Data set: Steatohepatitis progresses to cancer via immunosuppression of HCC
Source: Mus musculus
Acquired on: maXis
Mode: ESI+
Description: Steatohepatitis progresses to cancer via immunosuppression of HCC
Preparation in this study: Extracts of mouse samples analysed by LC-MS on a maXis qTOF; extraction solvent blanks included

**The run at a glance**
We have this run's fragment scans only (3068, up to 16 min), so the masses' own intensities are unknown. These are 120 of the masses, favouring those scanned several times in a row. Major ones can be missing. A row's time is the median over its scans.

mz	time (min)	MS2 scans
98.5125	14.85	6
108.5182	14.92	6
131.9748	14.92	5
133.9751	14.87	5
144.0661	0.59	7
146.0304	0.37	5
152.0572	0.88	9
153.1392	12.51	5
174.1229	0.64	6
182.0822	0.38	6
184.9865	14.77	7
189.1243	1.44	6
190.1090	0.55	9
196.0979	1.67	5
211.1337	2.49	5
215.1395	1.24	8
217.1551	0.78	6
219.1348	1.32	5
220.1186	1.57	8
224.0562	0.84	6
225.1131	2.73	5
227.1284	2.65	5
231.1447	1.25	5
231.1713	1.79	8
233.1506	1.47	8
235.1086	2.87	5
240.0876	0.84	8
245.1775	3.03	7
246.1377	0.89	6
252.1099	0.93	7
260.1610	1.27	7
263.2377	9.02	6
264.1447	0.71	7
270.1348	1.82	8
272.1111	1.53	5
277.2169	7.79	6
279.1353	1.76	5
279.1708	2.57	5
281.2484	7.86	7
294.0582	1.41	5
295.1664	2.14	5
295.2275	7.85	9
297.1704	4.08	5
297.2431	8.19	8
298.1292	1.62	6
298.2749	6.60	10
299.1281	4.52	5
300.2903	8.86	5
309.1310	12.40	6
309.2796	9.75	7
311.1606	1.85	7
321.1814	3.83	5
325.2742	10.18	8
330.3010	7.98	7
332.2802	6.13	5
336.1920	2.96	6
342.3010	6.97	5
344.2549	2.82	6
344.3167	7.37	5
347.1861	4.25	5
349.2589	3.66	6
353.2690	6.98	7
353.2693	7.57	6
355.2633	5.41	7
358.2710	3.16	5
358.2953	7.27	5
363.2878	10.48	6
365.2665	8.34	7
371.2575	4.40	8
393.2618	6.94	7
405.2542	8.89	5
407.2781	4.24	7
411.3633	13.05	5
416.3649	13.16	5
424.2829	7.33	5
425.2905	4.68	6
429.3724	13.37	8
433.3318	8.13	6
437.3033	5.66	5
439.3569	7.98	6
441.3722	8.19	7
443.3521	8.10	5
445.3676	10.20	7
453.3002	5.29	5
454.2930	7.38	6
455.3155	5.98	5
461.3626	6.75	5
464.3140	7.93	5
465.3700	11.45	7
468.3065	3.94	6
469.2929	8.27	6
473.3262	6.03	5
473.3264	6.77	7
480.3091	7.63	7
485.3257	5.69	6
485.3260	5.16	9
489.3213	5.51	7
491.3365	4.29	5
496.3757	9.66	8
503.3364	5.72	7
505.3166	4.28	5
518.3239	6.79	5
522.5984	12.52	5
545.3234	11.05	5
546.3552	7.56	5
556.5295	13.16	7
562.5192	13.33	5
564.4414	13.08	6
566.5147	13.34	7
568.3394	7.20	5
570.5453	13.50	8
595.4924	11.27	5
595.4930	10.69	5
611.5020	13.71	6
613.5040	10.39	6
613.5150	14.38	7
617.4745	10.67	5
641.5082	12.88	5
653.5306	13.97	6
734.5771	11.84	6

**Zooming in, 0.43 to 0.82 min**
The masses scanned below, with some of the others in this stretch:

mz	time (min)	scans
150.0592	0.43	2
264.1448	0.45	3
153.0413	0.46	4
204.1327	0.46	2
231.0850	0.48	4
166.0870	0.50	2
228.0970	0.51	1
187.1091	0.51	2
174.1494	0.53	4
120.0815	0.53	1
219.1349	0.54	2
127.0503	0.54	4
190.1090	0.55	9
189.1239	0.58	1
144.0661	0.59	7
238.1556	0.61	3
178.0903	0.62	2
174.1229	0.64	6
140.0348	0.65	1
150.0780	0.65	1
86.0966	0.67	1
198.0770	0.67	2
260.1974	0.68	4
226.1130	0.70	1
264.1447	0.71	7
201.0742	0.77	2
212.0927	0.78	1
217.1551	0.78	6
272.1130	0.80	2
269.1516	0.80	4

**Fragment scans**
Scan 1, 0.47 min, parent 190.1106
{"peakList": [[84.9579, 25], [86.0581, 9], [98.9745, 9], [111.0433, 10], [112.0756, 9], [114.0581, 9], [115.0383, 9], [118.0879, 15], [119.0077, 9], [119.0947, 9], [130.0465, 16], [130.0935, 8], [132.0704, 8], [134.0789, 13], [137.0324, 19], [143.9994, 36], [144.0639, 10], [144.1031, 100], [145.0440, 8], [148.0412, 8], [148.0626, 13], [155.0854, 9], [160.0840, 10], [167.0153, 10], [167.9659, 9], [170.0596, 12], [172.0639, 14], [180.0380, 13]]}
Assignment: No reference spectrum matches. Formula: undetermined. Small ions: 144.1031 C7H14NO2+, 118.0879 C5H12NO2+.

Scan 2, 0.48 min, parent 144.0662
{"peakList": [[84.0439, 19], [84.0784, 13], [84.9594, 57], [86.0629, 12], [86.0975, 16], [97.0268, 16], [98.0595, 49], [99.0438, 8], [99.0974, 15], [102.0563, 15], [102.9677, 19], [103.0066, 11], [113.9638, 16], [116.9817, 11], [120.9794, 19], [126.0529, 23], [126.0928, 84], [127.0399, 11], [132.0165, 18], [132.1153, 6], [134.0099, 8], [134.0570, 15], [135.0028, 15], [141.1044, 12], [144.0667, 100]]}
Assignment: Tentative composition C6H10NO3+.

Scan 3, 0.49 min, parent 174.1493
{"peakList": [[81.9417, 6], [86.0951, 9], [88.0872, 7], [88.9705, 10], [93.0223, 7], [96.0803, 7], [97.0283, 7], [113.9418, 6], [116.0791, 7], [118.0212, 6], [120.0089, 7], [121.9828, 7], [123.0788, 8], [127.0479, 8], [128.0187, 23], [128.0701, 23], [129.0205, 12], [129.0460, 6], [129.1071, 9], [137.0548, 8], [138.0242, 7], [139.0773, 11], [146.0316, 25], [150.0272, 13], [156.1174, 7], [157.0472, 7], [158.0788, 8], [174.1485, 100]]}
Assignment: Tentative composition C9H20NO2+.

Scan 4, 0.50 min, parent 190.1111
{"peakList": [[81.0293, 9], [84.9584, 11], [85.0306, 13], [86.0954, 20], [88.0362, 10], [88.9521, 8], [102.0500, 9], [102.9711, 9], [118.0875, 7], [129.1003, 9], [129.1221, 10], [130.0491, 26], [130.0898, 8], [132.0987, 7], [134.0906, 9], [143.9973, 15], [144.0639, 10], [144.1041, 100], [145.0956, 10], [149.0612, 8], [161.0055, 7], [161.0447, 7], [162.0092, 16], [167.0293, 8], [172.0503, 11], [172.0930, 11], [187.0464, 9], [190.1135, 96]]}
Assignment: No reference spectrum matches. Formula: undetermined. Small ions: 86.0954 C5H12N+. Commonly read as 86.0954 (leucine or isoleucine immonium), though other structures fit.

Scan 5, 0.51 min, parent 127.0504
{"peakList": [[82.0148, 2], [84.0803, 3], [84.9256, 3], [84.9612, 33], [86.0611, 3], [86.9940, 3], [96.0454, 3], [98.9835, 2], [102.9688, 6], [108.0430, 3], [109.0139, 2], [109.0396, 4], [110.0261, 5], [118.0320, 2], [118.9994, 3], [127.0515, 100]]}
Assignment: The ion is C5H7N2O2+. This scan alone may not settle the call.

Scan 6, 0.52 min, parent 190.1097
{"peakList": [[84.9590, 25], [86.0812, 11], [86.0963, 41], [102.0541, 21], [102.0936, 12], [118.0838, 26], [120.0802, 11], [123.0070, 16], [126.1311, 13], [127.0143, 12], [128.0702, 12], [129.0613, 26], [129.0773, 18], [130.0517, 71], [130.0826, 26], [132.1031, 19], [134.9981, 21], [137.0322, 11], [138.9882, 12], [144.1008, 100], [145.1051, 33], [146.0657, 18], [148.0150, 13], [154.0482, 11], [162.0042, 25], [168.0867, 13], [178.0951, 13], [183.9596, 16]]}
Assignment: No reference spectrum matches. Formula: undetermined. Small ions: 132.1031 C6H14NO2+, 86.0963 C5H12N+. Commonly read as 86.0963 (leucine or isoleucine immonium), though other structures fit.

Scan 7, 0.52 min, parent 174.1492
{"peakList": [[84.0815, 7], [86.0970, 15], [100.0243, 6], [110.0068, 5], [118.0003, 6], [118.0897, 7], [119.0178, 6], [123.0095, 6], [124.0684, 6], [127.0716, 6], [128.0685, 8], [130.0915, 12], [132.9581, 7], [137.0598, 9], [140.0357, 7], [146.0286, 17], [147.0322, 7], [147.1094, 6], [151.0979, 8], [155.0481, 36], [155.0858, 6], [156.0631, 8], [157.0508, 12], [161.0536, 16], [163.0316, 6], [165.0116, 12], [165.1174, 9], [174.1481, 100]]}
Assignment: C9H20NO2+; most likely C9H19NO2 as [M+H]+. No structure assigned.

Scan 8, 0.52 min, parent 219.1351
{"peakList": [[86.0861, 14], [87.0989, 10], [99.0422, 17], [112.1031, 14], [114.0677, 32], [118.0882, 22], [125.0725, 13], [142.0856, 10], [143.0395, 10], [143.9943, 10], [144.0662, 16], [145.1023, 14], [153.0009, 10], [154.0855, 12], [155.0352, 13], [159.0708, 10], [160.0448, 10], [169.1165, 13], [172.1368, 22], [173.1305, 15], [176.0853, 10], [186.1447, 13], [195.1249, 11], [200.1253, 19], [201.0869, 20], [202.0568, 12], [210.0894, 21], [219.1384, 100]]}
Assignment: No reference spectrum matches. Formula: undetermined. Neutral losses: CH2O2 to 173.1305. Small ions: 144.0662 C6H10NO3+.

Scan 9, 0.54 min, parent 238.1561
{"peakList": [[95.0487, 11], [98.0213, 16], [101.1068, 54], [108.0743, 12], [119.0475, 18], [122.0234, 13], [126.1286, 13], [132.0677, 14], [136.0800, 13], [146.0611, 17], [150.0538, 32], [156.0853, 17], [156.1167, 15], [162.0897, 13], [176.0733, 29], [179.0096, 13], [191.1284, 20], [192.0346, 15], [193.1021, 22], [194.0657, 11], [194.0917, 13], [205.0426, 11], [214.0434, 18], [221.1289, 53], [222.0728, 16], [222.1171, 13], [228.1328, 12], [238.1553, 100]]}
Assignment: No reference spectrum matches. Formula: undetermined. Neutral losses: NH3 to 221.1289. Small ions: 126.1286 C8H16N+, 101.1068 C5H13N2+.

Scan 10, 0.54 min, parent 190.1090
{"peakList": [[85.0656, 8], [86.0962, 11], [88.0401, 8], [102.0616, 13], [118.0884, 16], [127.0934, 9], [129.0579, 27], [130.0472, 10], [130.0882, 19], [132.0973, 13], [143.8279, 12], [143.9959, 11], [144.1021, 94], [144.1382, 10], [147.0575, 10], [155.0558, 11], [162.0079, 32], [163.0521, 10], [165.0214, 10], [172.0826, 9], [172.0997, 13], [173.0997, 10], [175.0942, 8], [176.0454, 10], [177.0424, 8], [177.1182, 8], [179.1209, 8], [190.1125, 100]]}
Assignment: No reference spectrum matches. Formula: undetermined. Neutral losses: H2O to 172.0997, C2H4O2 to 130.0882. Small ions: 88.0401 C3H6NO2+, 86.0962 C5H12N+.

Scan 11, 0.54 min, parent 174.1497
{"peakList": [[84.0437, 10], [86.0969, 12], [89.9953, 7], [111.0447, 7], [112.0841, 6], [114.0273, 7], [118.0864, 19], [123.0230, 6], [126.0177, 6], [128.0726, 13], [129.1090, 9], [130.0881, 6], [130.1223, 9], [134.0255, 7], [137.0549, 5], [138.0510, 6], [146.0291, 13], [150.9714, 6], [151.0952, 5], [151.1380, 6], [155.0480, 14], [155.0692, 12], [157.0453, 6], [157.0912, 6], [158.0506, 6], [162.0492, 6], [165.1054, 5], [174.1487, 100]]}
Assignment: C9H20NO2+; most likely C9H19NO2 as [M+H]+. No structure assigned.

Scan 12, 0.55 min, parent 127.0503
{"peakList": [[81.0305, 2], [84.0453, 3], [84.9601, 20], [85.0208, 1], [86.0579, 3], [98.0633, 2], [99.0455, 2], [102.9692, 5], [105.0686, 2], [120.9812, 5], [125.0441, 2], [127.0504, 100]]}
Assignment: The ion is C5H7N2O2+. This scan alone may not settle the call.

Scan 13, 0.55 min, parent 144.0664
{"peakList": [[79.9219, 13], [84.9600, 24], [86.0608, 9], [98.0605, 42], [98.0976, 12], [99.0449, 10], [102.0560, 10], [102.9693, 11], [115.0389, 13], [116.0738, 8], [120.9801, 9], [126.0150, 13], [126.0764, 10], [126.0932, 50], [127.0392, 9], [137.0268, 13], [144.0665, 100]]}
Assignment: C6H10NO3+; most likely C6H9NO3 as [M+H]+. No structure assigned.

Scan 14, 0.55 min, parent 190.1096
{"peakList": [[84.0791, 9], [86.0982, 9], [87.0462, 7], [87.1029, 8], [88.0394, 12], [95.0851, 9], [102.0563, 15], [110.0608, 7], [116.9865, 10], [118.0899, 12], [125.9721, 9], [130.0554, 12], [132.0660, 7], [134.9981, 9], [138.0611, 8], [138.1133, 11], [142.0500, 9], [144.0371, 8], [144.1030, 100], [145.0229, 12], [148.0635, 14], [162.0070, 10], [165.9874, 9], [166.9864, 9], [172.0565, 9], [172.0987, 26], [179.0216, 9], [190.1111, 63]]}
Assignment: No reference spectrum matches. Formula: undetermined. Neutral losses: H2O to 172.0987, C3H6 to 148.0635. Small ions: 132.0660 C5H10NO3+, 102.0563 C4H8NO2+.

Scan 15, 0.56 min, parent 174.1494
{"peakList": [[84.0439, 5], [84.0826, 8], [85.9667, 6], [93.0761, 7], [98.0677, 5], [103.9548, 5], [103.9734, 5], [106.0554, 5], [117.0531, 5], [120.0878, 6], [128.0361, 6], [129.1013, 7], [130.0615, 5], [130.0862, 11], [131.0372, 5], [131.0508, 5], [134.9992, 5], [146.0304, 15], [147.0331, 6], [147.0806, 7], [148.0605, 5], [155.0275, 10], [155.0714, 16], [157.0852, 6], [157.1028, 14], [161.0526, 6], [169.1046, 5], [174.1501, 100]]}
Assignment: Tentative composition C9H20NO2+.

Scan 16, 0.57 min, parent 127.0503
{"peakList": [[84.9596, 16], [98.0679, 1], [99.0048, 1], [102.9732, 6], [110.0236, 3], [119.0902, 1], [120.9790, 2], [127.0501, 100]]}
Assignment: C5H7N2O2+; most likely C5H6N2O2 as [M+H]+. No structure assigned.

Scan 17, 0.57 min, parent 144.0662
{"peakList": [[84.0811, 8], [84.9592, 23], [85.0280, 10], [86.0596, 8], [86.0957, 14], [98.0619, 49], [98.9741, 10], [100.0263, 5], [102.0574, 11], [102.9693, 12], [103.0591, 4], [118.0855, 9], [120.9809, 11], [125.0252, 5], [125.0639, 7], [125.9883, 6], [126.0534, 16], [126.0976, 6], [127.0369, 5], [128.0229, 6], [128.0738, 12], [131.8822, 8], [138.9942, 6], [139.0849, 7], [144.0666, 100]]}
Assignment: The ion is C6H10NO3+.

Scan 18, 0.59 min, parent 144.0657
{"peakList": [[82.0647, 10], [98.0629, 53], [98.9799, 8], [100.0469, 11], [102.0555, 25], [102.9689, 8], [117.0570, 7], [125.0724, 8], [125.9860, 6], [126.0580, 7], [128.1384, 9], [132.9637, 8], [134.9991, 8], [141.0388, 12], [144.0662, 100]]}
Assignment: C6H10NO3+; most likely C6H9NO3 as [M+H]+. No structure assigned.

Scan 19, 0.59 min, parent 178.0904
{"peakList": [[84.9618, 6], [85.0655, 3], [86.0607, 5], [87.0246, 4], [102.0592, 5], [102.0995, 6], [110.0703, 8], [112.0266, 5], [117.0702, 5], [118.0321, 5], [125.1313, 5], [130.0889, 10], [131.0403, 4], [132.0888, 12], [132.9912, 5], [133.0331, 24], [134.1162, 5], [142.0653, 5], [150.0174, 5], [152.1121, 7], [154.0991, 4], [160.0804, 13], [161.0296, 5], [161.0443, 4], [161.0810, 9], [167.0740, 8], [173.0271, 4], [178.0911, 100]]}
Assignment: C7H16NO2S+; most likely C7H15NO2S as [M+H]+. No structure assigned.

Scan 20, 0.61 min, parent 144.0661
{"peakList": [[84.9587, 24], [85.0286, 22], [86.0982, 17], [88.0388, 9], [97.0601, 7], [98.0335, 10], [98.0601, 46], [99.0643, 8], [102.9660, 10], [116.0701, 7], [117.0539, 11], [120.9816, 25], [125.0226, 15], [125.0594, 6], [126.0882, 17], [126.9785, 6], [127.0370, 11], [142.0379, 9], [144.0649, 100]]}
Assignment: C6H10NO3+; most likely C6H9NO3 as [M+H]+. No structure assigned.

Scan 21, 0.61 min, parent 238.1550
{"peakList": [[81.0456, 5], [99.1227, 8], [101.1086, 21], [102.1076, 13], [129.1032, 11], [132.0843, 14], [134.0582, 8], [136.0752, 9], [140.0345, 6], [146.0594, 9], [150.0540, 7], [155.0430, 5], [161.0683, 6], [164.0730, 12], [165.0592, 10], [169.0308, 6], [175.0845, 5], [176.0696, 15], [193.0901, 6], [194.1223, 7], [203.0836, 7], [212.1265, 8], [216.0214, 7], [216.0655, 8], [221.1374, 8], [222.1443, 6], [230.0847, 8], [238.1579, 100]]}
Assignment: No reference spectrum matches. Formula: undetermined. Small ions: 101.1086 C5H13N2+, 81.0456 C4H5N2+.

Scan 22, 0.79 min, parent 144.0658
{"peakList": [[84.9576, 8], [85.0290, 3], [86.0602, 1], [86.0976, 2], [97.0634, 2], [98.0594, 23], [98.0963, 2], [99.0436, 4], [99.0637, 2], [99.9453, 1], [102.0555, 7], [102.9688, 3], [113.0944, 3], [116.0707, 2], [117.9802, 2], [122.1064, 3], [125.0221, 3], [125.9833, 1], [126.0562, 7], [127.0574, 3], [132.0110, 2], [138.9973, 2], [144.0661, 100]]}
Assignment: C6H10NO3+; most likely C6H9NO3 as [M+H]+. No structure assigned.
Peak assignments: 85.0290: C4H5O2+ (C2H5NO lost) | 86.0602: C4H8NO+ (C2H2O2 lost) | 98.0594: C5H8NO+ (CH2O2 lost) | 99.0436: C5H7O2+ (CH3NO lost) | 102.0555: C4H8NO2+ (C2H2O lost) | 116.0707: C5H10NO2+ (CO lost) | 126.0562: C6H8NO2+ (H2O lost) | 144.0661: C6H10NO3+ (precursor)

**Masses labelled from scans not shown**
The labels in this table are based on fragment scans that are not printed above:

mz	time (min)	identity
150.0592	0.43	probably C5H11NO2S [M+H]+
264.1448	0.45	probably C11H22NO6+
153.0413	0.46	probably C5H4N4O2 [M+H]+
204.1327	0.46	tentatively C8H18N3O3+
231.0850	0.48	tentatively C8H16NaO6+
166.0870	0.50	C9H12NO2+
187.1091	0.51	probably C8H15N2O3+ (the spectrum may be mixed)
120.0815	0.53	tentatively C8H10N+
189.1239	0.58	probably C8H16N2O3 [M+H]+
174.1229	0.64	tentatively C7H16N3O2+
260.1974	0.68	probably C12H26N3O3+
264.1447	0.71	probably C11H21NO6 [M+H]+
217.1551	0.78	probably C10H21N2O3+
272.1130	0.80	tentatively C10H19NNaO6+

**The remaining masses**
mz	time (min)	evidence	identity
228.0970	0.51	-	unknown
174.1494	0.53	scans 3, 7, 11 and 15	probably C9H19NO2 [M+H]+
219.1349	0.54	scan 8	unknown
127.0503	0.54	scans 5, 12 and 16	probably C5H6N2O2 [M+H]+
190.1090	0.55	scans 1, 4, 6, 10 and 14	unknown
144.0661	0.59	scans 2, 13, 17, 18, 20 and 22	probably C6H9NO3 [M+H]+
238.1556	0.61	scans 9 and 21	unknown
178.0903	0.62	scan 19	probably C7H15NO2S [M+H]+
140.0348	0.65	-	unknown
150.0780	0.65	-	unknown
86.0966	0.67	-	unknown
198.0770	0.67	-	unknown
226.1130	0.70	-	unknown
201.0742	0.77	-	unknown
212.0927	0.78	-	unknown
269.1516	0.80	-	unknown